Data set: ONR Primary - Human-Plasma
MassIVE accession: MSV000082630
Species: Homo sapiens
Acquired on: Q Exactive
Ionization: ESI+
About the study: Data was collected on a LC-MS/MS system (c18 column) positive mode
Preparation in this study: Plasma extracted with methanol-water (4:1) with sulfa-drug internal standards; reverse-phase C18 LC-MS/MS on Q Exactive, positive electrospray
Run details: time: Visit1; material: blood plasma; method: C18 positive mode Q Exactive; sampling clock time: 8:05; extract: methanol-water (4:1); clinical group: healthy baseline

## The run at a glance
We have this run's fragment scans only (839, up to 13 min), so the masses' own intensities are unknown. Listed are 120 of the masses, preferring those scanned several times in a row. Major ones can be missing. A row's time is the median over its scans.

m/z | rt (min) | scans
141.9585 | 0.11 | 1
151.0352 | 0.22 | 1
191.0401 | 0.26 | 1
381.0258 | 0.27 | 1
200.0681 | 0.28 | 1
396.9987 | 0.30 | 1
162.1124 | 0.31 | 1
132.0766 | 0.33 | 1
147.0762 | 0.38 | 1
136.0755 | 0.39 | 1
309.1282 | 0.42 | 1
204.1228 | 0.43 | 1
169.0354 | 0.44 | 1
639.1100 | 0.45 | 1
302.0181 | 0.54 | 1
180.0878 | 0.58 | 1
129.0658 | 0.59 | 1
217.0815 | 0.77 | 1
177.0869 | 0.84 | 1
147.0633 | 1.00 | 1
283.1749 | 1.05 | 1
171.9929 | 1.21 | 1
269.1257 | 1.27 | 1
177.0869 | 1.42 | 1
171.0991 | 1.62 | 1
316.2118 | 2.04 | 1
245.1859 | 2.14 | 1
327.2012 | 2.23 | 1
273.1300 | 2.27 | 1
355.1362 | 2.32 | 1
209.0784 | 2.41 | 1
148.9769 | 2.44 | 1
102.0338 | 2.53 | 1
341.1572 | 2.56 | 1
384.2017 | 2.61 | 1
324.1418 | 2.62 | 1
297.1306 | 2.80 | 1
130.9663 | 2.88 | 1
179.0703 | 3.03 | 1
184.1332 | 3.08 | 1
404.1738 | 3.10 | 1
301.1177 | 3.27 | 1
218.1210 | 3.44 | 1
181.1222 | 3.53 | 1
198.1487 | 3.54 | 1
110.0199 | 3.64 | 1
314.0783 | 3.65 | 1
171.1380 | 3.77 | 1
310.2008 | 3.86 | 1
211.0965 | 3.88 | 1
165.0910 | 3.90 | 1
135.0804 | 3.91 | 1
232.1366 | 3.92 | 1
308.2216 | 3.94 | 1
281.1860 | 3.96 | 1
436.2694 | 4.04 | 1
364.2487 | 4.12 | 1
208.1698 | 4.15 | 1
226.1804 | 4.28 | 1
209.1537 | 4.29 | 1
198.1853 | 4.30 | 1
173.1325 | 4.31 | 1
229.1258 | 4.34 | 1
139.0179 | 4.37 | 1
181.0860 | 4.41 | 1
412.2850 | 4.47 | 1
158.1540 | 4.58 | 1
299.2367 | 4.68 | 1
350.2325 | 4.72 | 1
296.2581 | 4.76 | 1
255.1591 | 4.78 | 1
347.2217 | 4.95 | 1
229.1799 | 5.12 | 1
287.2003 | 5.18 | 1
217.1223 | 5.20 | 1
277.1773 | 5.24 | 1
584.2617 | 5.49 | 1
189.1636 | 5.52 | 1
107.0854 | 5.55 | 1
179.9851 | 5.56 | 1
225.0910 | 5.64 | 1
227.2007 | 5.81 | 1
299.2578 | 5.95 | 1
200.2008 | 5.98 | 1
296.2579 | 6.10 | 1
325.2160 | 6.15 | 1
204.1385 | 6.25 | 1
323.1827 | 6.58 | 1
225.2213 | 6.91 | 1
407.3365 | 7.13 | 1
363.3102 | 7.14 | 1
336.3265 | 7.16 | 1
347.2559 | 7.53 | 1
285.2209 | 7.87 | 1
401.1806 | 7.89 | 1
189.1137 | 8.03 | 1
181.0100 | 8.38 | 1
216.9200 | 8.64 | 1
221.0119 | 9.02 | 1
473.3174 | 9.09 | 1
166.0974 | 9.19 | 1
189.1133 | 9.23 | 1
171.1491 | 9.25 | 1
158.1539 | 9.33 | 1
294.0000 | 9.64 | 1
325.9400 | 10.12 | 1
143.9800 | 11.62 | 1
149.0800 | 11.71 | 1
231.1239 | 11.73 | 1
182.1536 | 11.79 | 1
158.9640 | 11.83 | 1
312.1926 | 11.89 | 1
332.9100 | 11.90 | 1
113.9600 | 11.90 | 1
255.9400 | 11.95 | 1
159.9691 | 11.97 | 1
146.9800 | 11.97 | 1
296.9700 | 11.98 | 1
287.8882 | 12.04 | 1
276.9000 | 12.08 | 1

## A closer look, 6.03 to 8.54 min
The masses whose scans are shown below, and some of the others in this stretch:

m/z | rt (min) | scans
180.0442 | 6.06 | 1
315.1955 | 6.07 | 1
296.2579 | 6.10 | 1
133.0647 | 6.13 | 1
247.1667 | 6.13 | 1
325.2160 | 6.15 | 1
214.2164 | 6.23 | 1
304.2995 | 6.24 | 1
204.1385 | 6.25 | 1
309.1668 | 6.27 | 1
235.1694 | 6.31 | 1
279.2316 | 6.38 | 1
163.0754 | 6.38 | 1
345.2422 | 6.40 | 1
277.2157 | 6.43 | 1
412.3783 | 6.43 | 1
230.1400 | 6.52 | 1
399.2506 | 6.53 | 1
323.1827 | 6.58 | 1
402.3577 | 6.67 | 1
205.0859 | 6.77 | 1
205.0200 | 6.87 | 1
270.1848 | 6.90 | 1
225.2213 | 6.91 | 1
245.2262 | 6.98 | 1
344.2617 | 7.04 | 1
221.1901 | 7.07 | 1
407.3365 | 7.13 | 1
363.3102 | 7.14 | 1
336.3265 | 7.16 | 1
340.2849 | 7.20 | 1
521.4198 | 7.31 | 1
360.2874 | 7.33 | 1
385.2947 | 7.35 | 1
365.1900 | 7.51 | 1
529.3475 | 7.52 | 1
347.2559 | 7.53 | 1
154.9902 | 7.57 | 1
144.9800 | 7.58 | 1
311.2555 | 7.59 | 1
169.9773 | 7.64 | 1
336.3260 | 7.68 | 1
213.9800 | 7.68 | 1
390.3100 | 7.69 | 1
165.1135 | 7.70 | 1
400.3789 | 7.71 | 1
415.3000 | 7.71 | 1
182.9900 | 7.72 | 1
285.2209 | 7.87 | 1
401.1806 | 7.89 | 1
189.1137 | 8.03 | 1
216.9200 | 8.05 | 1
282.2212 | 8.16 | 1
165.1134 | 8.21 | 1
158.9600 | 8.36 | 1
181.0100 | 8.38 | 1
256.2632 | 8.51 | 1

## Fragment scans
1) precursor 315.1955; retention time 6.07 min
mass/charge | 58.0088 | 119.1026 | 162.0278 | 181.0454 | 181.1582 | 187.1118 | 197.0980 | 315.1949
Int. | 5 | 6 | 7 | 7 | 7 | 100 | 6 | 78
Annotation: Composition C20H27O3+; not identified further. Estimated probability 0.94.
Ranked candidates for C20H26O3 [M+H]+: CC(C)c1ccc2c(c1)C(=O)CC1C(C)(C(=O)O)CCCC21C: 17% | CCC1(CC=C2CCCc3cc(OC)ccc32)C(=O)CCC1O: 6% | none of these: 77%
Fragment ions: 315.1949 = precursor | 187.1118 = C13H15O+ | 181.1582 = C12H21O+

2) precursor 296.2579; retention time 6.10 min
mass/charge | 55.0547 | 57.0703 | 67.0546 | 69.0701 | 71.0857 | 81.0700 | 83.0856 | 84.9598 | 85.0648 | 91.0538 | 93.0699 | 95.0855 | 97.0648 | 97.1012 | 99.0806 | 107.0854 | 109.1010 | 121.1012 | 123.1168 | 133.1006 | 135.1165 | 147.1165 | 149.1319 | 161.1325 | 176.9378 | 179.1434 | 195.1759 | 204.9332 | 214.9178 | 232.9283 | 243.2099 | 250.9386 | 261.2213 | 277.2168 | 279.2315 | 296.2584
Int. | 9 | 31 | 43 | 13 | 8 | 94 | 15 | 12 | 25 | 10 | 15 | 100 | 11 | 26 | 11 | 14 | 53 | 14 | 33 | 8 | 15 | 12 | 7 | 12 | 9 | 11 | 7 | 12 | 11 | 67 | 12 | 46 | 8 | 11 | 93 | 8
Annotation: Composition C18H34NO2+; not identified further. Estimated probability 0.91.
Fragment ions: 296.2584 = precursor | 279.2315 = C18H31O2+ loss of NH3 | 261.2213 = C18H29O+ loss of H2O + NH3 | 243.2099 = C18H27+ loss of 2 H2O + NH3 | 179.1434 = C12H19O+ | 161.1325 = C12H17+ | 149.1319 = C11H17+ | 147.1165 = C11H15+ | 135.1165 = C10H15+ | 133.1006 = C10H13+ | 123.1168 = C9H15+ | 121.1012 = C9H13+ | 109.1010 = C8H13+ | 107.0854 = C8H11+ | 99.0806 = C6H11O+ | 97.1012 = C7H13+ | 97.0648 = C6H9O+ | 95.0855 = C7H11+ | 93.0699 = C7H9+ | 91.0538 = C7H7+ | 85.0648 = C5H9O+ | 83.0856 = C6H11+ | 81.0700 = C6H9+ | 71.0857 = C5H11+ | 69.0701 = C5H9+ | 67.0546 = C5H7+ | 57.0703 = C4H9+ | 55.0547 = C4H7+

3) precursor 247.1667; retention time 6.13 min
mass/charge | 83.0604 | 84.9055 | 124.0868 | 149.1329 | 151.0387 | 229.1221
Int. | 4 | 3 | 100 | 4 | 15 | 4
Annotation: Ion formula probably C12H19N6+. This ion alone may not settle the call. Estimated probability 0.83.
Fragment ions: 124.0868 = C6H10N3+

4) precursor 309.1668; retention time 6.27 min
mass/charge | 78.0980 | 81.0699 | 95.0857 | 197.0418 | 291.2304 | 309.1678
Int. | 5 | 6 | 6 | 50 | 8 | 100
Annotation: Ion formula probably C15H26NaO5+. Estimated probability 0.79.
Fragment ions: 309.1678 = precursor | 197.0418 = C7H10NaO5+ | 95.0857 = C7H11+ | 81.0699 = C6H9+

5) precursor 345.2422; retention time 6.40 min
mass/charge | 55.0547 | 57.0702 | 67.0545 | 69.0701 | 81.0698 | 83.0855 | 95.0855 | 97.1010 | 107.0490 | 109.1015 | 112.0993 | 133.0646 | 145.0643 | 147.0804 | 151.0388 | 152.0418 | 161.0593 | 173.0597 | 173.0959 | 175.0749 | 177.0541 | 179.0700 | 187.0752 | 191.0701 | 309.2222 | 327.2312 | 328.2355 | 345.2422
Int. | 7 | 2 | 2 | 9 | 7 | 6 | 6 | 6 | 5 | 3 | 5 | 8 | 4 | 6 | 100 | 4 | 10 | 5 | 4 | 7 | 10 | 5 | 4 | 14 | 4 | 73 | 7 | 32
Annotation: Composition C22H33O3+; not identified further. Estimated probability 1.00.
Fragment ions: 345.2422 = precursor | 327.2312 = C22H31O2+ loss of H2O | 191.0701 = C11H11O3+ | 179.0700 = C10H11O3+ | 177.0541 = C10H9O3+ | 175.0749 = C11H11O2+ | 173.0959 = C12H13O+ | 173.0597 = C11H9O2+ | 161.0593 = C10H9O2+ | 151.0388 = C8H7O3+ | 147.0804 = C10H11O+ | 145.0643 = C10H9O+ | 133.0646 = C9H9O+ | 107.0490 = C7H7O+ | 97.1010 = C7H13+ | 95.0855 = C7H11+ | 83.0855 = C6H11+ | 81.0698 = C6H9+ | 69.0701 = C5H9+ | 55.0547 = C4H7+

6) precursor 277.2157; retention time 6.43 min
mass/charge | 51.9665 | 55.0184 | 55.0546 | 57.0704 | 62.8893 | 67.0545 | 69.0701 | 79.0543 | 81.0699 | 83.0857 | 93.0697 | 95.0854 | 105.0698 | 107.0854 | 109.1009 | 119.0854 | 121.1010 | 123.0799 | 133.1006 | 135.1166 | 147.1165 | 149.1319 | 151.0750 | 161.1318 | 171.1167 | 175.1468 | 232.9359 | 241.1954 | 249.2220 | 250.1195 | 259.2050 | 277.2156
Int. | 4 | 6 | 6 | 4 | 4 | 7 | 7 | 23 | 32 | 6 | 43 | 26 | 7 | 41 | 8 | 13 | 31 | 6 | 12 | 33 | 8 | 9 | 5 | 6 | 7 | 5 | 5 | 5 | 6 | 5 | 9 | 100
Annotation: FA 18:3;O, C18H30O3, [M+H-H2O]+ (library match). (fatty acid).
Fragment ions: 277.2156 = precursor | 259.2050 = C18H27O+ loss of H2O | 241.1954 = C18H25+ loss of 2 H2O | 161.1318 = C12H17+ | 149.1319 = C11H17+ | 147.1165 = C11H15+ | 135.1166 = C10H15+ | 133.1006 = C10H13+ | 121.1010 = C9H13+ | 119.0854 = C9H11+ | 109.1009 = C8H13+ | 107.0854 = C8H11+ | 105.0698 = C8H9+ | 95.0854 = C7H11+ | 93.0697 = C7H9+ | 83.0857 = C6H11+ | 81.0699 = C6H9+ | 79.0543 = C6H7+ | 69.0701 = C5H9+ | 67.0545 = C5H7+ | 57.0704 = C4H9+ | 55.0546 = C4H7+

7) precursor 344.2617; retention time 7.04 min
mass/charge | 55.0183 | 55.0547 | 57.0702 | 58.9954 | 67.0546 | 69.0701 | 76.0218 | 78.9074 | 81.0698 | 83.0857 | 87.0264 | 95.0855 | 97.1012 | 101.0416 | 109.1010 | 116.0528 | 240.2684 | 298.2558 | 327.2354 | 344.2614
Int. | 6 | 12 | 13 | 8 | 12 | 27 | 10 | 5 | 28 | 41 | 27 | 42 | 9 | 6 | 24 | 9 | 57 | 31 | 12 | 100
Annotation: Ion C19H38NO2S+, likely [M+H]+ of C19H37NO2S; structure open. Estimated probability 0.96. Class: Carboxylic acids and derivatives.
Ranked candidates for C19H37NO2S [M+H]+: CCCCCCCCCCCCCCCC1NC(C(=O)O)CS1 (in silico): 21% | none of these: 79%
Fragment ions: 344.2614 = precursor | 327.2354 = C19H35O2S+ loss of NH3 | 298.2558 = C18H36NS+ loss of CH2O2 | 240.2684 = C16H34N+ | 116.0528 = C5H10NS+ | 109.1010 = C8H13+ | 101.0416 = C5H9S+ | 97.1012 = C7H13+ | 95.0855 = C7H11+ | 87.0264 = C4H7S+ | 83.0857 = C6H11+ | 81.0698 = C6H9+ | 76.0218 = C2H6NS+ | 69.0701 = C5H9+ | 67.0546 = C5H7+ | 58.9954 = C2H3S+ | 57.0702 = C4H9+ | 55.0547 = C4H7+ | 55.0183 = C3H3O+

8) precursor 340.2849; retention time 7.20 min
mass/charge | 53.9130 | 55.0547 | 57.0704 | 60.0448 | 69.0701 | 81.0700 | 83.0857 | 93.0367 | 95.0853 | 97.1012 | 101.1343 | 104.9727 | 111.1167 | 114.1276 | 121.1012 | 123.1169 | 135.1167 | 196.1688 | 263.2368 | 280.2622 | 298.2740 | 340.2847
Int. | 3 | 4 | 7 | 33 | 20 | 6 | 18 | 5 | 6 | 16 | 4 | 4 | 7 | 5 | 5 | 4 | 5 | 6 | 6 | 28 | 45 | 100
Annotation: Ion C20H38NO3+, likely [M+H]+ of C20H37NO3; structure open. Estimated probability 0.76. Class: Fatty Acyls.
Fragment ions: 340.2847 = precursor | 298.2740 = C18H36NO2+ loss of C2H2O | 263.2368 = C18H31O+ loss of C2H7NO2 | 196.1688 = C12H22NO+ | 135.1167 = C10H15+ | 123.1169 = C9H15+ | 121.1012 = C9H13+ | 114.1276 = C7H16N+ | 111.1167 = C8H15+ | 97.1012 = C7H13+ | 95.0853 = C7H11+ | 83.0857 = C6H11+ | 81.0700 = C6H9+ | 69.0701 = C5H9+ | 60.0448 = C2H6NO+ | 57.0704 = C4H9+ | 55.0547 = C4H7+

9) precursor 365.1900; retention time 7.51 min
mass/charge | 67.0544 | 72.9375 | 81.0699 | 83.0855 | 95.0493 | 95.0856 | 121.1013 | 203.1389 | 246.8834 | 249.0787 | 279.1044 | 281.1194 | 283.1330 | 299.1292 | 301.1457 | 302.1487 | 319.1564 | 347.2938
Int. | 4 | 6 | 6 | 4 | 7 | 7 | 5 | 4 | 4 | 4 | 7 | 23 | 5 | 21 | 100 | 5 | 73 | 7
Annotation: Low-mass fragments fit 95.0856 C7H11+, 95.0493 C6H7O+, 81.0699 C6H9+. No formula scored well. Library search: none.

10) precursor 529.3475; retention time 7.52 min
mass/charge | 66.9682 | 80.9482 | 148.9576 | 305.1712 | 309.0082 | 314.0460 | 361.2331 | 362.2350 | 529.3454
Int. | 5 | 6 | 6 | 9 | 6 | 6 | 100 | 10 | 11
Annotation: Ranked ion formulas (unconfirmed): C27H49N2O8+ 0.14. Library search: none.

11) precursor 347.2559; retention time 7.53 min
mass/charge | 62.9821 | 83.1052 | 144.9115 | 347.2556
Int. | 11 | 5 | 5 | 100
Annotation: Ion formula probably C20H36NaO3+. This ion alone may not settle the call.

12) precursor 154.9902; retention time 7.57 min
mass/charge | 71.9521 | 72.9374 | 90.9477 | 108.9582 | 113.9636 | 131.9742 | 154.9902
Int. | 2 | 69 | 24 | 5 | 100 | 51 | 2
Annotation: Reads as inorganic or metal-containing ion. Estimated probability 0.80.

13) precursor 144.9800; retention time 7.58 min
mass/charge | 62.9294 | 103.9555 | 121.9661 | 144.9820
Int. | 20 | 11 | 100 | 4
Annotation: Reads as inorganic or metal-containing ion. This scan alone may not settle the call. Estimated probability 0.78.

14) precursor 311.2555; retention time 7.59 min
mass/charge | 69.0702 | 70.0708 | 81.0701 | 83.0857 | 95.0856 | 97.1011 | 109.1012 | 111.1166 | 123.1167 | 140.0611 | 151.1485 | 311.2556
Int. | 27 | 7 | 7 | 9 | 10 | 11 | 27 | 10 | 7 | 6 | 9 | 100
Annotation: Low-mass fragments fit 111.1166 C8H15+, 109.1012 C8H13+, 97.1011 C7H13+, 95.0856 C7H11+, 83.0857 C6H11+, 81.0701 C6H9+, 69.0702 C5H9+. Ranked ion formulas (unconfirmed): C17H36NaO3+ 0.13. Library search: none.

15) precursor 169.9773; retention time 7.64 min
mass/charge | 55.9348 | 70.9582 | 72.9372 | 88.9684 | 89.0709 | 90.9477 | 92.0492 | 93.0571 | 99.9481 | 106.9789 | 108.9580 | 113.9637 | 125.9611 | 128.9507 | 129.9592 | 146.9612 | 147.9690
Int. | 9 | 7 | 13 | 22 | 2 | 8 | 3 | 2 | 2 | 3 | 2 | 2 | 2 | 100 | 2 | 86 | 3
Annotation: Reads as inorganic or metal-containing ion. Estimated probability 0.80.

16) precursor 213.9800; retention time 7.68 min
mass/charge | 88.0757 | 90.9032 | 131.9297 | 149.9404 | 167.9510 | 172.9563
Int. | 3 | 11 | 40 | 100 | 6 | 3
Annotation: Reads as inorganic or metal-containing ion. Estimated probability 0.80.

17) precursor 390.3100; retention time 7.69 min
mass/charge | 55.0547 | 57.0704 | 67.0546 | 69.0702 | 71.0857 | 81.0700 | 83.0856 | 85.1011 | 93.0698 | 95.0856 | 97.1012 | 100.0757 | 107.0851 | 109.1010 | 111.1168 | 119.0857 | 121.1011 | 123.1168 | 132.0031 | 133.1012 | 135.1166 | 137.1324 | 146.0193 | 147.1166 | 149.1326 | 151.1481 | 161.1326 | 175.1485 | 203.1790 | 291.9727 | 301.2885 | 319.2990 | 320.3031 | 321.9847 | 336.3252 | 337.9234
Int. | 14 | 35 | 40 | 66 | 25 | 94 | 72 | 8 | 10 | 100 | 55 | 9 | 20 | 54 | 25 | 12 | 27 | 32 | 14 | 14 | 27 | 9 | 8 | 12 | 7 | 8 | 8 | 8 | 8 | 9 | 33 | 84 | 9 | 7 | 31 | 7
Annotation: Low-mass fragments fit 161.1326 C12H17+, 151.1481 C11H19+, 149.1326 C11H17+, 147.1166 C11H15+, 137.1324 C10H17+, 135.1166 C10H15+, 133.1012 C10H13+, 123.1168 C9H15+, 121.1011 C9H13+, 119.0857 C9H11+, 111.1168 C8H15+, 109.1010 C8H13+, 107.0851 C8H11+, 100.0757 C5H10NO+, 97.1012 C7H13+, 95.0856 C7H11+, 93.0698 C7H9+, 85.1011 C6H13+, 83.0856 C6H11+, 81.0700 C6H9+, 71.0857 C5H11+, 69.0702 C5H9+, 67.0546 C5H7+, 55.0547 C4H7+. No formula scored well. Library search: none.

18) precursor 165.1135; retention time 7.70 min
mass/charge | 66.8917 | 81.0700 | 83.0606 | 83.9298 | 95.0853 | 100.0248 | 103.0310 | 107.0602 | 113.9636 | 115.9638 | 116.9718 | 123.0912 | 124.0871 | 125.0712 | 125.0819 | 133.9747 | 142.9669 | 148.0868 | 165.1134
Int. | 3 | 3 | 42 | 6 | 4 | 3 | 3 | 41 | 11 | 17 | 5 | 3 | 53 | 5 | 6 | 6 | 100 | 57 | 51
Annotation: Ion formula probably C8H13N4+. Estimated probability 0.80.
Fragment ions: 165.1134 = precursor | 148.0868 = C8H10N3+ loss of NH3 | 125.0819 = C5H9N4+ loss of C3H4 | 124.0871 = C6H10N3+ loss of C2H3N | 107.0602 = C6H7N2+ loss of C2H6N2 | 83.0606 = C4H7N2+ loss of C4H6N2

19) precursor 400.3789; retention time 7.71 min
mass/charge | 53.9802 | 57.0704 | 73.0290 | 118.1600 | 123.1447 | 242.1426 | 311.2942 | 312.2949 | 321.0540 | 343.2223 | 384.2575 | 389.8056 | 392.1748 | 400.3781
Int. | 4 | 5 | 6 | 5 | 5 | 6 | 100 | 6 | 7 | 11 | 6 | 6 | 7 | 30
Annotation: Composition C24H50NO3+; not identified further. This scan alone may not settle the call. Estimated probability 0.96.
Fragment ions: 400.3781 = precursor | 311.2942 = C20H39O2+ loss of C4H11NO | 73.0290 = C3H5O2+ | 57.0704 = C4H9+

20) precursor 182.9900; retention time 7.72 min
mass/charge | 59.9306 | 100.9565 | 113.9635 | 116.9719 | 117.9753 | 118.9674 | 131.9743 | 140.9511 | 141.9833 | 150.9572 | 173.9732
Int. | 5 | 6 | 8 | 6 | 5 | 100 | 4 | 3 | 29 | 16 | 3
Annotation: Reads as inorganic or metal-containing ion. Estimated probability 0.80.

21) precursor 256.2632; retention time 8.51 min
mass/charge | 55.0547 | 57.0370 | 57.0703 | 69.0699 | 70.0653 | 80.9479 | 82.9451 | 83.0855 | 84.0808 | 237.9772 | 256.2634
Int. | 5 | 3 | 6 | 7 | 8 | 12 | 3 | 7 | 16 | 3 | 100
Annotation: Composition C16H34NO+; not identified further. Estimated probability 0.95.
Fragment ions: 256.2634 = precursor | 84.0808 = C5H10N+ | 83.0855 = C6H11+ | 70.0653 = C4H8N+ | 69.0699 = C5H9+ | 57.0703 = C4H9+ | 55.0547 = C4H7+

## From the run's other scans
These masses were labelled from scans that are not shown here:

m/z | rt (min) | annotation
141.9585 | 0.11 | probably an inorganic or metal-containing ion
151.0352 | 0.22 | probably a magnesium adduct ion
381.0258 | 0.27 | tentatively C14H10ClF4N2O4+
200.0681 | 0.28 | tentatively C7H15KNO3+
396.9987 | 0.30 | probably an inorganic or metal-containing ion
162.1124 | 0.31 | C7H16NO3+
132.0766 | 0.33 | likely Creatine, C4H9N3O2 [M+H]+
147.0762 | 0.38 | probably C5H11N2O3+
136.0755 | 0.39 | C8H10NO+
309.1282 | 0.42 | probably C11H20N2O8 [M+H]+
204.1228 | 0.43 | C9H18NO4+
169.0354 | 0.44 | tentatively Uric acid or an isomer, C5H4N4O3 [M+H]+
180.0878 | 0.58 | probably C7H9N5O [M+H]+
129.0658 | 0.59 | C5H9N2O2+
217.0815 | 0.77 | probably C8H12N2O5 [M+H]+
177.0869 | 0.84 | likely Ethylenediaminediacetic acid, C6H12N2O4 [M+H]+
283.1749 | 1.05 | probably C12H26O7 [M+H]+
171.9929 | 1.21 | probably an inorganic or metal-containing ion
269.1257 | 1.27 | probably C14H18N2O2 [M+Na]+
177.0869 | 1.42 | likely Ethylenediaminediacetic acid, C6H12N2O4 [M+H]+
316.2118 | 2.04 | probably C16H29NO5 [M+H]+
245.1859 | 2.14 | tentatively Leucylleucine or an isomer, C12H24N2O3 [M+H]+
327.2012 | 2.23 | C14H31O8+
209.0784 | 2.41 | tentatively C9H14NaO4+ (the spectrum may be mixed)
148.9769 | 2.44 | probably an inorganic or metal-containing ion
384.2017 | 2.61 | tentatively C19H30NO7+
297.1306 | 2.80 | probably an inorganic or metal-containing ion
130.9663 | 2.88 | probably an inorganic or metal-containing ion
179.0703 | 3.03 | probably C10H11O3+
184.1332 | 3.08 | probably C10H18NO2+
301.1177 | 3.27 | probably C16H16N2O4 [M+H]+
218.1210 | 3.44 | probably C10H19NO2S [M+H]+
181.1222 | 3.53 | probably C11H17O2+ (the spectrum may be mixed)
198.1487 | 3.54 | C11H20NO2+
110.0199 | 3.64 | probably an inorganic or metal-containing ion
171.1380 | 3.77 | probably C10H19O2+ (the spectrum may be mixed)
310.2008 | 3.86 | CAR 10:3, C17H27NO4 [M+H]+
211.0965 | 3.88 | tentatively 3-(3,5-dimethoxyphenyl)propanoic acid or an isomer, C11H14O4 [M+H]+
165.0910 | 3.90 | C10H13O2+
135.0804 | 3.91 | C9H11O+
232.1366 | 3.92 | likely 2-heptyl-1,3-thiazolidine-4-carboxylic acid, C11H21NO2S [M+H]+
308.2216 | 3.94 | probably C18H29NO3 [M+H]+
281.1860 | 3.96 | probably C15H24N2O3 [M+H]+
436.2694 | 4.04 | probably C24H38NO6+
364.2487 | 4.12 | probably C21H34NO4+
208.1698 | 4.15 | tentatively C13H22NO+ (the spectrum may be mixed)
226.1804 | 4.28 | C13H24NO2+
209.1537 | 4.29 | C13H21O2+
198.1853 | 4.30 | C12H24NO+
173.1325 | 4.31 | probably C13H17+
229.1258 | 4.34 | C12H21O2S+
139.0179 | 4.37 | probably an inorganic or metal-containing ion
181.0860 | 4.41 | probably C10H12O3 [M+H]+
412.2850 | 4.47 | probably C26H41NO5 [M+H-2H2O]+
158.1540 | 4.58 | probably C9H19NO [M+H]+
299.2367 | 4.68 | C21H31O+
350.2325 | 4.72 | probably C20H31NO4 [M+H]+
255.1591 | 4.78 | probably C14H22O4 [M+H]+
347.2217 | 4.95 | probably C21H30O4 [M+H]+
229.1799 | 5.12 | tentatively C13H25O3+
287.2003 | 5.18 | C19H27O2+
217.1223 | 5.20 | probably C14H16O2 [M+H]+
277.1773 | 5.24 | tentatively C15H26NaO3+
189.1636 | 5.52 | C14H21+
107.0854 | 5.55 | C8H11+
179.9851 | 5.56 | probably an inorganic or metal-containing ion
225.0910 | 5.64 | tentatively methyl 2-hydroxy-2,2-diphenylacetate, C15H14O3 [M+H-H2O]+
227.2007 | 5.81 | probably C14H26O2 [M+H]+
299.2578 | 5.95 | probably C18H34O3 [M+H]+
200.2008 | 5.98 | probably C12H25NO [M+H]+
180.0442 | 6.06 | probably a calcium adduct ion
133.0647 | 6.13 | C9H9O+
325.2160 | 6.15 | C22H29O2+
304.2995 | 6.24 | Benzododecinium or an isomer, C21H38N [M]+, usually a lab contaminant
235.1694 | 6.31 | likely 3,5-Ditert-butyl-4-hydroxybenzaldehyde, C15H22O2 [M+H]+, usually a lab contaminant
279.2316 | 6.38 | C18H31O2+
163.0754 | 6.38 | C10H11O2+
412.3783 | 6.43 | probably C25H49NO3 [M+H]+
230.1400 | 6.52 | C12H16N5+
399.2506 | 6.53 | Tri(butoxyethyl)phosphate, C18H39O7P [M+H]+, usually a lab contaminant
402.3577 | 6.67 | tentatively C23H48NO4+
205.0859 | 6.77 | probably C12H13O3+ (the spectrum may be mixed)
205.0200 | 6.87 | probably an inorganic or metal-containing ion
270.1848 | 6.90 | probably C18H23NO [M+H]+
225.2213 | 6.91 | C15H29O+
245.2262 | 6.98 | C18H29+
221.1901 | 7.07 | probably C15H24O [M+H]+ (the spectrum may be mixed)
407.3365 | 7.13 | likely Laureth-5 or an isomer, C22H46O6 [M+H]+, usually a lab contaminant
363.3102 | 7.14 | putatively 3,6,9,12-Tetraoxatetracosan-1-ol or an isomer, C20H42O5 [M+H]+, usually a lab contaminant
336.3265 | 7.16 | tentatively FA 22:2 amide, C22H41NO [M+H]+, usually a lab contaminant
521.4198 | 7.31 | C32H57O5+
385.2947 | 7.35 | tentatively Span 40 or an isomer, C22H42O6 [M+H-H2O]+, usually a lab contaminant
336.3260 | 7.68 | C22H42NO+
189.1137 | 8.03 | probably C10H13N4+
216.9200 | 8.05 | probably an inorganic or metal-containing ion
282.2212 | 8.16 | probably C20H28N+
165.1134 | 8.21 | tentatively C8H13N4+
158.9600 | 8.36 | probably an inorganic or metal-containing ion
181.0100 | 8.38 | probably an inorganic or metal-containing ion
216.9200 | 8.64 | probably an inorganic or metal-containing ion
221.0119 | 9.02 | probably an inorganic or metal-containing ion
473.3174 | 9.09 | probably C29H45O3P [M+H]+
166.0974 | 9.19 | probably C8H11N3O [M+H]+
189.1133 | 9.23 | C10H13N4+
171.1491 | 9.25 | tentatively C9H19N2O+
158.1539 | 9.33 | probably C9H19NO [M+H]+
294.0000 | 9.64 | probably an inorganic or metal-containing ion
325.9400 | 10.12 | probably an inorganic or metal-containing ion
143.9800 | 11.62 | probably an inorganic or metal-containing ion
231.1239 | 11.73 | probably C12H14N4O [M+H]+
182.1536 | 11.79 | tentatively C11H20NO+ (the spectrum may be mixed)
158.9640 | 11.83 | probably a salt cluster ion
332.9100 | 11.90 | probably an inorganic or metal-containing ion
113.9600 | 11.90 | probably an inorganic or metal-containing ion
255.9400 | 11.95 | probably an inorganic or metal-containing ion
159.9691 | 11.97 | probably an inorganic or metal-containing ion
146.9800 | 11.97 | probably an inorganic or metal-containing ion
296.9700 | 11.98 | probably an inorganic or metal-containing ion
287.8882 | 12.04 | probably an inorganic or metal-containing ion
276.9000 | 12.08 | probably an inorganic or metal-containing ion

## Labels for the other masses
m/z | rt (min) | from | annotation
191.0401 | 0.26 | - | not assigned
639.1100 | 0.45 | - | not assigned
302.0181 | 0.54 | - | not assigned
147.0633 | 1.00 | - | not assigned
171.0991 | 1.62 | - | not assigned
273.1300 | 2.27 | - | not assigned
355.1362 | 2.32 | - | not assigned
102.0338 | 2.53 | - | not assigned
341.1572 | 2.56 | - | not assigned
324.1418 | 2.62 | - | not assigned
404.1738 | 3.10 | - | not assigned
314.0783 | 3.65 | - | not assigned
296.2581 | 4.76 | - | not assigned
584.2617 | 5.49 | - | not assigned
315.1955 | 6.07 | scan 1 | C20H27O3+
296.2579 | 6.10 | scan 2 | C18H34NO2+
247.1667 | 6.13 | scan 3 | tentatively C12H19N6+
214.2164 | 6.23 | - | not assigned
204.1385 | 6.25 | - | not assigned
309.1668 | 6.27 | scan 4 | tentatively C15H26NaO5+
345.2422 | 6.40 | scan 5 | C22H33O3+
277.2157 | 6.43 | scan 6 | putatively FA 18:3;O, C18H30O3 [M+H-H2O]+
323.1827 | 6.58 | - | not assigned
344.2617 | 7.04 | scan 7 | probably C19H37NO2S [M+H]+
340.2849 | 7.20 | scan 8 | probably C20H37NO3 [M+H]+
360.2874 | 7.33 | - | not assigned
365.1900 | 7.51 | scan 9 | not assigned
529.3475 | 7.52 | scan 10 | not assigned
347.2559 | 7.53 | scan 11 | tentatively C20H36NaO3+
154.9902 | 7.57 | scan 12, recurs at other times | probably an inorganic or metal-containing ion (perhaps background, or a peak's tail)
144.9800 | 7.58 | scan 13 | probably an inorganic or metal-containing ion
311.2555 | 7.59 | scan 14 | not assigned
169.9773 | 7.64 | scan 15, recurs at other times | probably an inorganic or metal-containing ion (perhaps background, or a peak's tail)
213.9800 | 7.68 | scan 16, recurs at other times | probably an inorganic or metal-containing ion (perhaps background, or a peak's tail)
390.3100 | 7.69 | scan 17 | not assigned
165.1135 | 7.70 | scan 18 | tentatively C8H13N4+
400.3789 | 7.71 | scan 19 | probably C24H50NO3+
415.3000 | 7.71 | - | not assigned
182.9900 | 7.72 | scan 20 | probably an inorganic or metal-containing ion
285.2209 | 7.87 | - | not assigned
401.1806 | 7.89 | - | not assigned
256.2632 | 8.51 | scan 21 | C16H34NO+
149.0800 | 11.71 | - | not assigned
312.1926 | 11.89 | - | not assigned